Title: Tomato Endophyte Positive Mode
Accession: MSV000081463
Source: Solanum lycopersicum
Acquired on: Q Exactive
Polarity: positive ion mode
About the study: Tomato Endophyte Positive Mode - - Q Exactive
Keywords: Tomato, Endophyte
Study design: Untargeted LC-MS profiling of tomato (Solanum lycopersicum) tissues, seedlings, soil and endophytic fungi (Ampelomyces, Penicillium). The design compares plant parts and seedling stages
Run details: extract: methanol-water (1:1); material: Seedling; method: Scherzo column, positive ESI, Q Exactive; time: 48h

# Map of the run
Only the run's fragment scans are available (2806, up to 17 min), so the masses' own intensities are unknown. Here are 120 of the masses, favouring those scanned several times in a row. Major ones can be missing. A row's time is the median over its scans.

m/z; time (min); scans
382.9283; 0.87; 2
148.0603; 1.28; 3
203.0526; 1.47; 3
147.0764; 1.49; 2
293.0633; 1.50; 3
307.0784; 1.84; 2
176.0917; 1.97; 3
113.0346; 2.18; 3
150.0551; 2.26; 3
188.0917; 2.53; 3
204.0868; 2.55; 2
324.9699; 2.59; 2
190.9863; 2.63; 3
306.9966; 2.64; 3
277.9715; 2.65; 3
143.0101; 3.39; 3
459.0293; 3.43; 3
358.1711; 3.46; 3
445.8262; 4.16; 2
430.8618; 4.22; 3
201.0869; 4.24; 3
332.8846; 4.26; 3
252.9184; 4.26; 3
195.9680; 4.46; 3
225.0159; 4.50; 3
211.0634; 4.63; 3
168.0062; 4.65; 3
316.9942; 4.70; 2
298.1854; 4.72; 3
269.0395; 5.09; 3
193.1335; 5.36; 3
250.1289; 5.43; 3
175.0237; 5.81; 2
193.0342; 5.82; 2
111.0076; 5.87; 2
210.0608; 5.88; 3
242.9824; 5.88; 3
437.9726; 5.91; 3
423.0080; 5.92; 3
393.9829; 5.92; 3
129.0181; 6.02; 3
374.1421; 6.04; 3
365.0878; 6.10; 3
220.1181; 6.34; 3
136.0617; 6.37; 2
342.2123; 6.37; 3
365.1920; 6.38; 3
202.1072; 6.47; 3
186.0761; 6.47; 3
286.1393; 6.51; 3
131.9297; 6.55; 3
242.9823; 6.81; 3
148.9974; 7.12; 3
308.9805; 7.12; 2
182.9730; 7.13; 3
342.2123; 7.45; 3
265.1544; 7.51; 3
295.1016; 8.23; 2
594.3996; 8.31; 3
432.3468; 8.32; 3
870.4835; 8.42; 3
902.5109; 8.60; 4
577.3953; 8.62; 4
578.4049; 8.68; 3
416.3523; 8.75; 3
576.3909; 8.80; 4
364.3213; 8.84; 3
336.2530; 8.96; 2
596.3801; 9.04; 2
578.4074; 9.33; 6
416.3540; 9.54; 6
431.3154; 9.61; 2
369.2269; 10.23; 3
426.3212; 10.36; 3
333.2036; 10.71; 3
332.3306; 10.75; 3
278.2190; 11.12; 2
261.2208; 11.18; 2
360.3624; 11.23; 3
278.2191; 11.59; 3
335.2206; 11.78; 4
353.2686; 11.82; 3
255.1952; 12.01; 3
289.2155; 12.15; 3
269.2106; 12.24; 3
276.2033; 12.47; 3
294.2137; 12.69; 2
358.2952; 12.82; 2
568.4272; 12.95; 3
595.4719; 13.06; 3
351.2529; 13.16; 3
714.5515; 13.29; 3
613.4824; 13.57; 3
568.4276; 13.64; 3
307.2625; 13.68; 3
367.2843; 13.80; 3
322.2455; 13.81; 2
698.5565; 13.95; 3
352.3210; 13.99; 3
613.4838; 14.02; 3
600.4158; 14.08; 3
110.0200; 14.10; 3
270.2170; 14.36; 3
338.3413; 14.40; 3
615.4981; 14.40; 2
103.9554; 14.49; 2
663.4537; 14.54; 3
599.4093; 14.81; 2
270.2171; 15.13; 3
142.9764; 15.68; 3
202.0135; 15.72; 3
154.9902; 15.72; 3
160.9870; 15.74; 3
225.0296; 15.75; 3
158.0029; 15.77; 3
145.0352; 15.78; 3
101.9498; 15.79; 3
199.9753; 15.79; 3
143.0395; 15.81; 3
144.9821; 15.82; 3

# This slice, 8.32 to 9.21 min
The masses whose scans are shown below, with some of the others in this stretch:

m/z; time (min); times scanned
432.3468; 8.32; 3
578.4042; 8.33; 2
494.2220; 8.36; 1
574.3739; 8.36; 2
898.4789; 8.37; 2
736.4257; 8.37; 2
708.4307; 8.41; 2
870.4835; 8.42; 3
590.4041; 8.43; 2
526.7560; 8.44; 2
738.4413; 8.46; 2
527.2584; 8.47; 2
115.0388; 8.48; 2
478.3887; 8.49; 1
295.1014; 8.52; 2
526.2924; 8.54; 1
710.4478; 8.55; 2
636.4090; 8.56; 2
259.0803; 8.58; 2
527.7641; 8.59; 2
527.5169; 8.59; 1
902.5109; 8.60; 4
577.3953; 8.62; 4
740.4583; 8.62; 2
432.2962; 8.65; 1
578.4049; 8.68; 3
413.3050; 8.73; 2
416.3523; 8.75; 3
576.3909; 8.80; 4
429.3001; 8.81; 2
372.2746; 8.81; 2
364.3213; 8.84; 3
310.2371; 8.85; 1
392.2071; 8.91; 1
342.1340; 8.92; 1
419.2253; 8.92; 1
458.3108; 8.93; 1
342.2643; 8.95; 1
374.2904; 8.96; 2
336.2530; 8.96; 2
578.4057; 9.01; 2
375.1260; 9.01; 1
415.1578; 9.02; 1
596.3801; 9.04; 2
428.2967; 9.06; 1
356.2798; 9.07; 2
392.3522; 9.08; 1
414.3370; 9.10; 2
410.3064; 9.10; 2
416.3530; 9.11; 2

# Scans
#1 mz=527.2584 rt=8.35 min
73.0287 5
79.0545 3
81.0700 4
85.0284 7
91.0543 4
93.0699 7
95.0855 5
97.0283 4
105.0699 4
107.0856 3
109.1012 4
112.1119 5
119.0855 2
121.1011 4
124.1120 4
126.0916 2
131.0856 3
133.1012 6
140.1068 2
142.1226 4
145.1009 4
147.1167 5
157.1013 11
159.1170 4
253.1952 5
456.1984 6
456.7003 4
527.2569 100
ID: Small ions: 157.1013 C12H13+, 133.1012 C10H13+, 112.1119 C7H14N+, 93.0699 C7H9+, 85.0284 C4H5O2+. Formula candidates: C25H39N2O10+ 0.14. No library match.

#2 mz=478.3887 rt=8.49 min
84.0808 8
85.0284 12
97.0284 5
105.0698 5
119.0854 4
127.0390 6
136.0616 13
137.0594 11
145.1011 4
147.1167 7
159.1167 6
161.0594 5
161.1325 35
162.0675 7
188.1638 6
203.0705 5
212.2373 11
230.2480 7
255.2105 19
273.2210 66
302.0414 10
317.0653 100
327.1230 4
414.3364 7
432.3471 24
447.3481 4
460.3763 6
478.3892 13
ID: Losses from the precursor: C2H6O to 432.3471. Fragment formulas: 432.3471 C27H46NO3+, 273.2210 C19H29O+, 161.1325 C12H17+. Ion formula C29H52NO4+; adduct and structure open.

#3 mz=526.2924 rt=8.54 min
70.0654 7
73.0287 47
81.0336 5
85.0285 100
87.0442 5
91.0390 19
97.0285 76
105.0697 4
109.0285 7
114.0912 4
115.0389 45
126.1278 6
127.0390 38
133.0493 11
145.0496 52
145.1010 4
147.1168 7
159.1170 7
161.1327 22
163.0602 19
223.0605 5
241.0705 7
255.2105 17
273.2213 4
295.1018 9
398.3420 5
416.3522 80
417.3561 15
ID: Small ions: 127.0390 C6H7O3+, 115.0389 C5H7O3+, 97.0285 C5H5O2+, 85.0285 C4H5O2+, 73.0287 C3H5O2+. No confident formula. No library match.

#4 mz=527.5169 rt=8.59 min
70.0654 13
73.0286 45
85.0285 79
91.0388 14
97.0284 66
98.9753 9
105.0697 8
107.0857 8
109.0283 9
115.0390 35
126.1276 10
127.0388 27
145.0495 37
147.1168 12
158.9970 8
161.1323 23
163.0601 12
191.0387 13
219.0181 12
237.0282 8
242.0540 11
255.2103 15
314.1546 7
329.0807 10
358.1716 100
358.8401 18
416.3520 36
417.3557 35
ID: Small ions: 127.0388 C6H7O3+, 115.0390 C5H7O3+, 97.0284 C5H5O2+, 85.0285 C4H5O2+, 73.0286 C3H5O2+. No confident formula. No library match.

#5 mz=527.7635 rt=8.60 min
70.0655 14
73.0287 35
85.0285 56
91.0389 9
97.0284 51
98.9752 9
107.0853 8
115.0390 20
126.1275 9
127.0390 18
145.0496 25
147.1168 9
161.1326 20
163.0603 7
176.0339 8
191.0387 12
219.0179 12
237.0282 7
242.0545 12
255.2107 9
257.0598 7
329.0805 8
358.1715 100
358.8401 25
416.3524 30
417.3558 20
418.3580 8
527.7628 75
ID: Small ions: 161.1326 C12H17+, 115.0390 C5H7O3+, 97.0284 C5H5O2+, 85.0285 C4H5O2+, 73.0287 C3H5O2+. No confident formula. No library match.

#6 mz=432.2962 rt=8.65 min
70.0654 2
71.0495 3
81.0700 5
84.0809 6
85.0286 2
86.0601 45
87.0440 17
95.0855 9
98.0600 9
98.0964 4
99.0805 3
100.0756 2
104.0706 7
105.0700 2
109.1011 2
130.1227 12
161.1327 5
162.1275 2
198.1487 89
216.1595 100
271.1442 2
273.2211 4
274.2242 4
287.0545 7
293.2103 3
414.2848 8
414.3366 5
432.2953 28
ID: Fragment formulas: 216.1595 C11H22NO3+, 198.1487 C11H20NO2+, 86.0601 C4H8NO+. Best ion formula, uncertain: C22H42NO7+.

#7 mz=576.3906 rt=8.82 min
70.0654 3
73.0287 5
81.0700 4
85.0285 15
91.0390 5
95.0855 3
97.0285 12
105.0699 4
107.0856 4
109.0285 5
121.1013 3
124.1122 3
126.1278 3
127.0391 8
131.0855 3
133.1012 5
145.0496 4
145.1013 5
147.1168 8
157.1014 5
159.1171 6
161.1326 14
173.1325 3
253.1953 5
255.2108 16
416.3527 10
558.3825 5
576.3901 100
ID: Assigned ions: 255.2108 C19H27+, 161.1326 C12H17+, 85.0285 C4H5O2+. Likely formula C33H53NO7 ([M+H]+, ion C33H54NO7+). Likely class: Steroids and steroid derivatives.

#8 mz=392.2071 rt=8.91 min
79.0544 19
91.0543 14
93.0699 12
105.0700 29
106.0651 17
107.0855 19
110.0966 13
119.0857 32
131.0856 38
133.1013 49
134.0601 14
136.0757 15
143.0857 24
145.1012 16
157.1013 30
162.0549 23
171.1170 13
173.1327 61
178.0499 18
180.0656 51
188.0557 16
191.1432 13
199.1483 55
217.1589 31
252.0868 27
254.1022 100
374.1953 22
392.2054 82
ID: Peaks explained: 254.1022 C12H16NO5+, 199.1483 C15H19+, 173.1327 C13H17+. Likely formula C21H29NO6 ([M+H]+, ion C21H30NO6+).

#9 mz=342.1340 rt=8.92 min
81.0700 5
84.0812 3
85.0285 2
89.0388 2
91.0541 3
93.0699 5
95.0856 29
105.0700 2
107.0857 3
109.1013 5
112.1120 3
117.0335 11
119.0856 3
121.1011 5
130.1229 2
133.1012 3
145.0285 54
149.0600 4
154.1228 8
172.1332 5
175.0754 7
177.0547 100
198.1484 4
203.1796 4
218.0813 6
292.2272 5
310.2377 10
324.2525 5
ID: Fragment formulas: 177.0547 C10H9O3+, 145.0285 C9H5O2+, 117.0335 C8H5O+, 95.0856 C7H11+. Best ion formula, uncertain: C19H20NO5+.

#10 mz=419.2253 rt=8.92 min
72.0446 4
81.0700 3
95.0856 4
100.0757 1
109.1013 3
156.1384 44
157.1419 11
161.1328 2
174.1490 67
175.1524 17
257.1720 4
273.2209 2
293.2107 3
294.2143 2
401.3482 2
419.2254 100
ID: Small ions: 174.1490 C9H20NO2+, 156.1384 C9H18NO+, 95.0856 C7H11+, 72.0446 C3H6NO+. No confident formula. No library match.

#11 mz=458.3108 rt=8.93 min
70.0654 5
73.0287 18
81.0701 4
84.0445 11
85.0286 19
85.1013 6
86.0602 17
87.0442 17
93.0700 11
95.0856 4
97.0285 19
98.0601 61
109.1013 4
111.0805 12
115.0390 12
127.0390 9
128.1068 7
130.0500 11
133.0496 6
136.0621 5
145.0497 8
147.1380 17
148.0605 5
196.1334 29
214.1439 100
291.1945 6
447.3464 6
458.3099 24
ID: Fragments: 214.1439 C11H20NO3+, 98.0601 C5H8NO+. Best ion formula, uncertain: C24H44NO7+.

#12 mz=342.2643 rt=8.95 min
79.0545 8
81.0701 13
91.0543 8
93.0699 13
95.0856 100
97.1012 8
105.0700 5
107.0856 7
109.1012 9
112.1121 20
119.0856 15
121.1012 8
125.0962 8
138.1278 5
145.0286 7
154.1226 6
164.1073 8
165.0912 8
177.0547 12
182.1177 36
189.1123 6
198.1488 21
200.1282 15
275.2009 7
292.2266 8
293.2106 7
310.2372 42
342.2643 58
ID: Best ion formula, uncertain: C19H36NO4+. Another ion of the same compound would help confirm this.

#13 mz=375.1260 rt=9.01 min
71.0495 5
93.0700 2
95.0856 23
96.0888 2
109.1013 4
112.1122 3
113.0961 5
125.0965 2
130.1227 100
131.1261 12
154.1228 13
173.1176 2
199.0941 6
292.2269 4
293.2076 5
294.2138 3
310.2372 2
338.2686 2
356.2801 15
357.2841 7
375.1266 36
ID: Best ion formula, uncertain: C14H24NaO10+. This scan alone may not settle the call. Much of the strong signal is not assigned to this ion.

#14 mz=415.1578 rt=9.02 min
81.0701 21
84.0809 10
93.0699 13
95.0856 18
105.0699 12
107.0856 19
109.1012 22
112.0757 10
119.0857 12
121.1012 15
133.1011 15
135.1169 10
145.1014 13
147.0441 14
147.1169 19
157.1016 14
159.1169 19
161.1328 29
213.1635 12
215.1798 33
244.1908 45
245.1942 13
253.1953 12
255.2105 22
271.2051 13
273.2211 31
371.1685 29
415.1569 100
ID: Losses from the precursor: CO2 to 371.1685. Small ions: 161.1328 C12H17+, 159.1169 C12H15+, 147.1169 C11H15+, 109.1012 C8H13+, 81.0701 C6H9+. No confident formula. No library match.

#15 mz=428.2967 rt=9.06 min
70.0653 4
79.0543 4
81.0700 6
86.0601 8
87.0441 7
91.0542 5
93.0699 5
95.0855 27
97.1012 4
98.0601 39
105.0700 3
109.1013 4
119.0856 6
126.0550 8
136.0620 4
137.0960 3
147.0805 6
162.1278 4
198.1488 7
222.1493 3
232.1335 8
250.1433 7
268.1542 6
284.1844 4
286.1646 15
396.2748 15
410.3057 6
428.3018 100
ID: Small ions: 126.0550 C6H8NO2+, 98.0601 C5H8NO+, 95.0855 C7H11+, 87.0441 C4H7O2+, 86.0601 C4H8NO+. No confident formula. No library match.

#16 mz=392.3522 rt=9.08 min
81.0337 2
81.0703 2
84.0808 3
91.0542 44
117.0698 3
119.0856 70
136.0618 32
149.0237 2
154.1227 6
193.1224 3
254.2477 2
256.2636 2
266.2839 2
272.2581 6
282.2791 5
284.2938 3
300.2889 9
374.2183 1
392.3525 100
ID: Best ion formula, uncertain: C25H46NO2+.

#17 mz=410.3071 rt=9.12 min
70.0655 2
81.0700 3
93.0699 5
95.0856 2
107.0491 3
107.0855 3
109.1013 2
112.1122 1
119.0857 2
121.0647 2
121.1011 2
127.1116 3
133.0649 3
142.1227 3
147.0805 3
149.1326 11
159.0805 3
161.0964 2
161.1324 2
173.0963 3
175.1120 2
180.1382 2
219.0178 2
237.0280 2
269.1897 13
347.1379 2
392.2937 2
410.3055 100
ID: Small ions: 149.1326 C11H17+, 127.1116 C8H15O+, 107.0855 C8H11+, 107.0491 C7H7O+, 93.0699 C7H9+. No confident formula. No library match.

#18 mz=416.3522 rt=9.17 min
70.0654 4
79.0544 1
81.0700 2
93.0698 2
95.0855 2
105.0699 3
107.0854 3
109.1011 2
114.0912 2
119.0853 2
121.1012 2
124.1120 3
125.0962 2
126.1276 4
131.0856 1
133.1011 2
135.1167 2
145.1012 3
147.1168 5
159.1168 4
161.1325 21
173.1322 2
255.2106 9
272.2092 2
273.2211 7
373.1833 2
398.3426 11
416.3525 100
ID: Neutral losses: H2O (water) to 398.3426. [M+H]+ of Tomatidine (C27H45NO2); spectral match. CC1CCC2(NC1)OC1CC3C4CCC5CC(O)CCC5(C)C4CCC3(C)C1C2C. Belongs to Lipids and lipid-like molecules > Steroids and steroid derivatives.

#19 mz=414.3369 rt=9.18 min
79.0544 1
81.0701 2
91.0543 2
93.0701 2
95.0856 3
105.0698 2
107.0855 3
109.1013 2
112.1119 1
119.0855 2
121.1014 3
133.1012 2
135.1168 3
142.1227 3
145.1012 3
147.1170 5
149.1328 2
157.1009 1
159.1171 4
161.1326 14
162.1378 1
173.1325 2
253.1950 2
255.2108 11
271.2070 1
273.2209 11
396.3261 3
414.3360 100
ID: Assigned ions: 273.2209 C19H29O+, 161.1326 C12H17+. Likely formula C27H43NO2 ([M+H]+, ion C27H44NO2+). Likely class: Steroids and steroid derivatives.
Structure candidates for C27H43NO2 [M+H]+, most likely first:
  CC1CNC2=C(C1)OC1CC3C4CCC5CC(O)CCC5(C)C4CCC3(C)C1C2C, p=10%
  CC1C=CC2(NC1)OC1CC3C4CCC5CC(O)CCC5(C)C4CCC3(C)C1C2C (in silico), p=7%
  CC1CN=C(C(C)C2CCC3C4CCC5CC(O)CCC5(C)C4CCC23C)C(=O)C1, p=4%
  none of these, p=79%

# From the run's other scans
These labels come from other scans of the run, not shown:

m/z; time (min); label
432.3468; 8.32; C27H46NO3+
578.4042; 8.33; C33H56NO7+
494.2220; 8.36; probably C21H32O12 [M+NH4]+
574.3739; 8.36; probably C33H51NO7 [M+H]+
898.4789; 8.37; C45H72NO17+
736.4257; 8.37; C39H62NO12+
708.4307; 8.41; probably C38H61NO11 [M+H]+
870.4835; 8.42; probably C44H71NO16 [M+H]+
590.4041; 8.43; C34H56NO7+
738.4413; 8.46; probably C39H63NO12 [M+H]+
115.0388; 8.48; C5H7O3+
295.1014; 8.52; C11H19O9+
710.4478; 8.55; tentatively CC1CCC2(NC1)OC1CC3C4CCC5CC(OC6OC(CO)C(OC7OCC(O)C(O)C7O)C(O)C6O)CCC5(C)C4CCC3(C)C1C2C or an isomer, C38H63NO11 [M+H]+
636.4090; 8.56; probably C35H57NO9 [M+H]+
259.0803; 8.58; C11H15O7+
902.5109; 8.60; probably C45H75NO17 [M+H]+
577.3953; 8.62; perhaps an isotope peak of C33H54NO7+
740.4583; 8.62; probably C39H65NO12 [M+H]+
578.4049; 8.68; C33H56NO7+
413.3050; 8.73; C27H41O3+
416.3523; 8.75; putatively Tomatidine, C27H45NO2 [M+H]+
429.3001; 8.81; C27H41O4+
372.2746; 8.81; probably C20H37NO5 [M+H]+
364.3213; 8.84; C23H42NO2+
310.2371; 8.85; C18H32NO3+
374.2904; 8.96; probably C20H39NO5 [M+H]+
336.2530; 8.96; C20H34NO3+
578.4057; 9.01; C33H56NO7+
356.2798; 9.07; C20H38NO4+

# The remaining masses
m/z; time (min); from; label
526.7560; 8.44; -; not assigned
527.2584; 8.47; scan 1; not assigned
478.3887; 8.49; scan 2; C29H52NO4+
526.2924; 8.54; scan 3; not assigned
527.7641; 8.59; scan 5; not assigned
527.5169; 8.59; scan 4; not assigned
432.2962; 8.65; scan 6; tentatively C22H42NO7+
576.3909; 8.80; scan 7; probably C33H53NO7 [M+H]+
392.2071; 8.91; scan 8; probably C21H29NO6 [M+H]+
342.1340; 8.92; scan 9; tentatively C19H20NO5+
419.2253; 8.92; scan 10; not assigned
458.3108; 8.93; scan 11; tentatively C24H44NO7+
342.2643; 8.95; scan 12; tentatively C19H36NO4+
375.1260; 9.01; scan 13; tentatively C14H24NaO10+ (the spectrum may be mixed)
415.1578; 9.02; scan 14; not assigned
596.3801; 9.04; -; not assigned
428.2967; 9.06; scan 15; not assigned
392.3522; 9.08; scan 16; tentatively C25H46NO2+
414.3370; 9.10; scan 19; probably C27H43NO2 [M+H]+
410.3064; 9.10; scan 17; not assigned
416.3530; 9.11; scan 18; putatively Tomatidine, C27H45NO2 [M+H]+